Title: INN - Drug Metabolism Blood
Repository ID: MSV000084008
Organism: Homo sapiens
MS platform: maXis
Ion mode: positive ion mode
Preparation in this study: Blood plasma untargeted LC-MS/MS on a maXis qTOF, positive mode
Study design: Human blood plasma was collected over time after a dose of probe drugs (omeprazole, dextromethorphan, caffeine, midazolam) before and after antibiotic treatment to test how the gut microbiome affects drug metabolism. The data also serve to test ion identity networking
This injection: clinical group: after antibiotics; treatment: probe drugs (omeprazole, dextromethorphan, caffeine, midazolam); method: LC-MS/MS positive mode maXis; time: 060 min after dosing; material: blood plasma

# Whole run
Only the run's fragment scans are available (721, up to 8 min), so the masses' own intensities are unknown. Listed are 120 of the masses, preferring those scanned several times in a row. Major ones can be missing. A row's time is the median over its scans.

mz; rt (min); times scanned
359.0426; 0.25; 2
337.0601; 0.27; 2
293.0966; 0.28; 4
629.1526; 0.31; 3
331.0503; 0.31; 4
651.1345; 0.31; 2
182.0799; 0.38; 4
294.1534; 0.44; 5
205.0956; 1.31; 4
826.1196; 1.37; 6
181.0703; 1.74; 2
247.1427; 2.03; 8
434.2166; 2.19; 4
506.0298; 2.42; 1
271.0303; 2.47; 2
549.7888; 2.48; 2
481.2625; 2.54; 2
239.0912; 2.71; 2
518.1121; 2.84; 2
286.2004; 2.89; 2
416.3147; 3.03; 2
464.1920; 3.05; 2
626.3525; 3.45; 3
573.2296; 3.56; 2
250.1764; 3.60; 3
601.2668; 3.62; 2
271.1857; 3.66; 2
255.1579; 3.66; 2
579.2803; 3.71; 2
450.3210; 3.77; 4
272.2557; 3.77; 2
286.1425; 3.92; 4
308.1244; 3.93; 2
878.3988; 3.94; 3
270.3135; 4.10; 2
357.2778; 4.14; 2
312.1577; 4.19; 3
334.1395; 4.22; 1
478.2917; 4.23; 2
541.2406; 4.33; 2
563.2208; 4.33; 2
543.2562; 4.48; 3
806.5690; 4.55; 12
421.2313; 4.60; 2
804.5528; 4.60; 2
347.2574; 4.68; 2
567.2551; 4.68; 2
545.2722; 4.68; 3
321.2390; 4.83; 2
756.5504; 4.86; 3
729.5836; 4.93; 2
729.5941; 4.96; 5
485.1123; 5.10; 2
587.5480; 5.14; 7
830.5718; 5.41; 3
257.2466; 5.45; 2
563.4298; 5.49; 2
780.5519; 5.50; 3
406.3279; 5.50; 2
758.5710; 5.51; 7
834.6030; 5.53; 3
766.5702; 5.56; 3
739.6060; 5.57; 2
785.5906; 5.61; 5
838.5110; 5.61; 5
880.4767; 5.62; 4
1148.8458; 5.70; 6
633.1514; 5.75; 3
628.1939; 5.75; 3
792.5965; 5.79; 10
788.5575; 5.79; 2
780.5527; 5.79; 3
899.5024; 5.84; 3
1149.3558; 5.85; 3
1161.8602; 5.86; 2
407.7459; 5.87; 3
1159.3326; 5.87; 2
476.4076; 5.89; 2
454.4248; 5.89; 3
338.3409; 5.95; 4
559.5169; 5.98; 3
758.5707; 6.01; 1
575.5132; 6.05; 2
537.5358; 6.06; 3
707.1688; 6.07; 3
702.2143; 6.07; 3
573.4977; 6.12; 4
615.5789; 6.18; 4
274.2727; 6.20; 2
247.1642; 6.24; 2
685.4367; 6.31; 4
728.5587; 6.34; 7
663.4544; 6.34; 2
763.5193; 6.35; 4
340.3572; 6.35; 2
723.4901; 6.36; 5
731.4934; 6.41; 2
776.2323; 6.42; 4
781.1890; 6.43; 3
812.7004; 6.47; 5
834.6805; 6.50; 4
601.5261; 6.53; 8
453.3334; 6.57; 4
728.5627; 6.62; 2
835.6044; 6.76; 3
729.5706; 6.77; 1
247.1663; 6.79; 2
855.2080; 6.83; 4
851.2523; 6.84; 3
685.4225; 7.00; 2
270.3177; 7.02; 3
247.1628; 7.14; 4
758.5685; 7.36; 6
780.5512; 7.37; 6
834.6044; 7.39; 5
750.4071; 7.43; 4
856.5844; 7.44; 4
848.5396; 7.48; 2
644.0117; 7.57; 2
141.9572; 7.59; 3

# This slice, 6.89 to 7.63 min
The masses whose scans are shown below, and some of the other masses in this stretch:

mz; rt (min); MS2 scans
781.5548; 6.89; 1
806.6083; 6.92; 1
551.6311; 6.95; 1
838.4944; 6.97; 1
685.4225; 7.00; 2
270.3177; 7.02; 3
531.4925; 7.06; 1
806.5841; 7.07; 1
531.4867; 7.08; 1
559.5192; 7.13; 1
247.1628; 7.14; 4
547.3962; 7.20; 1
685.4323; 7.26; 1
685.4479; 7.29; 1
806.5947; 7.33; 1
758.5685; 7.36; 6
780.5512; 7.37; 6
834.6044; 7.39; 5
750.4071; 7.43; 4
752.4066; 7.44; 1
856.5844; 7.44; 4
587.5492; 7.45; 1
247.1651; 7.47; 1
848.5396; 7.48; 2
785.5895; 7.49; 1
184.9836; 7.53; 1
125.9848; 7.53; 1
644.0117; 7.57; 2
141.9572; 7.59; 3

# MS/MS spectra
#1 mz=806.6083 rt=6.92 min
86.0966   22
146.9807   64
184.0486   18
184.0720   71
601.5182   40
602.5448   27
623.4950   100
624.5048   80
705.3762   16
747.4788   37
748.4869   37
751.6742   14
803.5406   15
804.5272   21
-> Ion formula probably C47H85NO7P+. (p = 0.58).
Peak assignments: 86.0966 C5H12N+; 184.0720 C5H15NO4P+; 601.5182 C39H69O4+

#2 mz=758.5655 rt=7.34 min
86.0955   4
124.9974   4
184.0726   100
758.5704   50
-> [M+H]+ of PC 34:2, C42H80NO8P (rule-based lipid annotation).
Peak assignments: 86.0955 C5H12N+; 184.0726 C5H15NO4P+; 758.5704 C42H81NO8P+ precursor

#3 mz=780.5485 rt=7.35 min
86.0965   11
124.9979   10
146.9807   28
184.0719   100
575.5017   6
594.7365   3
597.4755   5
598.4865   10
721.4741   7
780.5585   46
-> Appears at about the same time as scan 2, and together they fit one molecule, C42H80NO8P, as [M+H]+ there and [M+Na]+ here. So this ion is probably C42H80NNaO8P+.
Peak assignments: 86.0965 C5H12N+; 146.9807 C2H5NaO4P+; 721.4741 C39H71NaO8P+ (C3H9N lost); 780.5585 C42H80NNaO8P+ precursor

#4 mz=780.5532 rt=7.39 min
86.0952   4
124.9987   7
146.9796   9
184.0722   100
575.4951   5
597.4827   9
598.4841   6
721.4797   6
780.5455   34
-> Comes out with scan 2, and the two masses fit one molecule, C42H80NO8P, as [M+H]+ there and [M+Na]+ here. So this ion is probably C42H80NNaO8P+.
Peak assignments: 86.0952 C5H12N+; 721.4797 C39H71NaO8P+ (C3H9N lost); 780.5455 C42H80NNaO8P+ precursor

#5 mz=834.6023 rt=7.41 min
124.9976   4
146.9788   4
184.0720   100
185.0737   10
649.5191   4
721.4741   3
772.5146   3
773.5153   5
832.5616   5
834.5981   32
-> Likely formula C48H84NO8P ([M+H]+, ion C48H85NO8P+). (p = 0.93).
Peak assignments: 184.0720 C5H15NO4P+; 834.5981 C48H85NO8P+ precursor

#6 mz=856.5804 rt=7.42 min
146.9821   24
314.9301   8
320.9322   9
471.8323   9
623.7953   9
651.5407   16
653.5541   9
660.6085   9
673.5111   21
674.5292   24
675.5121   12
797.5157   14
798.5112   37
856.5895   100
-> Appears at about the same time as scan 5, and together they fit one molecule, C48H84NO8P, as [M+H]+ there and [M+Na]+ here. Probably PC 40:6, C48H84NO8P, as [M+Na]+. This ion alone may not settle the call. (p = 0.88).
Peak assignments: 146.9821 C2H5NaO4P+; 797.5157 C45H75NaO8P+ (C3H9N lost); 798.5112 C44H74NNaO8P+ (C4H10 lost); 856.5895 C48H84NNaO8P+ precursor

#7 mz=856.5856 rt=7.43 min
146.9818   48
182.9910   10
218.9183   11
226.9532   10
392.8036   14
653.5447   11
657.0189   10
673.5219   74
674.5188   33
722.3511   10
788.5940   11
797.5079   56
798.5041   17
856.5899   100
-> Comes out with scan 5, and together they fit one molecule, C48H84NO8P, as [M+H]+ there and [M+Na]+ here. So this ion is probably C48H84NNaO8P+.
Peak assignments: 146.9818 C2H5NaO4P+; 797.5079 C45H75NaO8P+ (C3H9N lost); 798.5041 C44H74NNaO8P+ (C4H10 lost); 856.5899 C48H84NNaO8P+ precursor

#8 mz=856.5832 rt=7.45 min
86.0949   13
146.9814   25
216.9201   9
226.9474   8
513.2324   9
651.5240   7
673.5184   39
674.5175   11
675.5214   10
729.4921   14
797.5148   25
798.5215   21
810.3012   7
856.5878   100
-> Elutes with scan 5, and the two masses fit one molecule, C48H84NO8P, as [M+H]+ there and [M+Na]+ here. The ion is then C48H84NNaO8P+.
Peak assignments: 86.0949 C5H12N+; 146.9814 C2H5NaO4P+; 797.5148 C45H75NaO8P+ (C3H9N lost); 856.5878 C48H84NNaO8P+ precursor

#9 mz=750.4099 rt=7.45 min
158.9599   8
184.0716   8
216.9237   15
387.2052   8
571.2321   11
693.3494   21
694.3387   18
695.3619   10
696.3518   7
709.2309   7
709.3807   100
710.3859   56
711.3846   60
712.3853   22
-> Candidate ion formulas, none certain: C39H60NO13+, score 0.15.

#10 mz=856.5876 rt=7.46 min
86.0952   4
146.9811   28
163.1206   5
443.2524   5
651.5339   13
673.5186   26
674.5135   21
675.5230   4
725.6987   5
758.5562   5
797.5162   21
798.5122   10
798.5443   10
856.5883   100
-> Appears at about the same time as scan 5, and the two masses fit one molecule, C48H84NO8P, as [M+H]+ there and [M+Na]+ here. Probably PC 40:6, C48H84NO8P, as [M+Na]+. This ion alone may not settle the call. (p = 0.86).
Peak assignments: 86.0952 C5H12N+; 146.9811 C2H5NaO4P+; 797.5162 C45H75NaO8P+ (C3H9N lost); 798.5122 C44H74NNaO8P+ (C4H10 lost); 856.5883 C48H84NNaO8P+ precursor

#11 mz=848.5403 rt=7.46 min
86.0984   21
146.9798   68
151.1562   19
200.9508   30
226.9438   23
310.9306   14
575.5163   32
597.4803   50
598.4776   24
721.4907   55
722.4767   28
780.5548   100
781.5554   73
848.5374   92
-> Ion formula probably C45H80NNaO10P+. This ion alone may not settle the call. (p = 0.63)

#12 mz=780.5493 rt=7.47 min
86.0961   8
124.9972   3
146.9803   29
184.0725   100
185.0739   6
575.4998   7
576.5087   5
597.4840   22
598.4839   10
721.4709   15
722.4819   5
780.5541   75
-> Elutes with scan 2, and the two masses fit one molecule, C42H80NO8P, as [M+H]+ there and [M+Na]+ here. The ion is then C42H80NNaO8P+.
Peak assignments: 86.0961 C5H12N+; 721.4709 C39H71NaO8P+ (C3H9N lost); 780.5541 C42H80NNaO8P+ precursor

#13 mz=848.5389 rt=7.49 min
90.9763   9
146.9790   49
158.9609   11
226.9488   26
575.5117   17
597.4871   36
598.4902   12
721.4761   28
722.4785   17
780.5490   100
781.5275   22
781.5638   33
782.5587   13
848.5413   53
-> Ion formula probably C45H80NNaO10P+. This ion alone may not settle the call. (p = 0.51)

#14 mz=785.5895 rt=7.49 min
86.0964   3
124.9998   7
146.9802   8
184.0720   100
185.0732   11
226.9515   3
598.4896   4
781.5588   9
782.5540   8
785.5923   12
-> Ion formula probably C44H83NO8P+. The selected precursor is its M+1 isotope peak. (p = 0.65)

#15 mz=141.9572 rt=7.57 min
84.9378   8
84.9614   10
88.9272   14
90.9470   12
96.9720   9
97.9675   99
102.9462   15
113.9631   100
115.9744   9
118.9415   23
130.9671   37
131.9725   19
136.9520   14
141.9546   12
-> Likely inorganic or metal-containing ion. (p = 0.80)

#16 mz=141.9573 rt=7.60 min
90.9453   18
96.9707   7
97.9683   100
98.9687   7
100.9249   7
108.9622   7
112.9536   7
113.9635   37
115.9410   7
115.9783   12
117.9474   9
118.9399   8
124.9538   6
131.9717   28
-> Likely inorganic or metal-containing ion. (p = 0.80)

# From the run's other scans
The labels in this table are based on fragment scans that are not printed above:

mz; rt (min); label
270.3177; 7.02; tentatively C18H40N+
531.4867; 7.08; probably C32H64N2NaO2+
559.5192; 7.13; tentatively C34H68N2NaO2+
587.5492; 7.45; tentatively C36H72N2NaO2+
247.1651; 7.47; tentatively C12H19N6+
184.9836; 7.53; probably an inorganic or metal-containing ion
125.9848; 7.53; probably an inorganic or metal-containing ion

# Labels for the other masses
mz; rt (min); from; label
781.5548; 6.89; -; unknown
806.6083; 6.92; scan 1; tentatively C47H85NO7P+
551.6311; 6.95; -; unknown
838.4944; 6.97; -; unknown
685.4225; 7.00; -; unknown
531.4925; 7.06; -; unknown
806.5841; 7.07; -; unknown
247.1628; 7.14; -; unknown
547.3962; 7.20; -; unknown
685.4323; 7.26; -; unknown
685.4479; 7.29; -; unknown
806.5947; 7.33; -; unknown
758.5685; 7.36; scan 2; PC 34:2, C42H80NO8P [M+H]+
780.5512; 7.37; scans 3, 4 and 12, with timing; probably [M+Na]+ of the molecule that gives 758.5685 (PC 34:2)
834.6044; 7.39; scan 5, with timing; probably [M+H]+ of the molecule that gives 856.5844 (likely PC 40:6)
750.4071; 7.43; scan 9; unknown
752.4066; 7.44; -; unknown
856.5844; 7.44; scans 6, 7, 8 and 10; likely PC 40:6, C48H84NO8P [M+Na]+
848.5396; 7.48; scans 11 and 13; tentatively C45H80NNaO10P+
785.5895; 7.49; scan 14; perhaps an isotope peak of C44H83NO8P+
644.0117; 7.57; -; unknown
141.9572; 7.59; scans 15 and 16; probably an inorganic or metal-containing ion

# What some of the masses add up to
- At 7.36 min, 2 masses probably come from one molecule, PC 34:2 (C42H80NO8P): 758.5685 [M+H]+ and 780.5512 [M+Na]+.
- At 7.44 min, 2 masses probably come from one molecule, likely PC 40:6 (C48H84NO8P): 856.5844 [M+Na]+ and 834.6044 [M+H]+.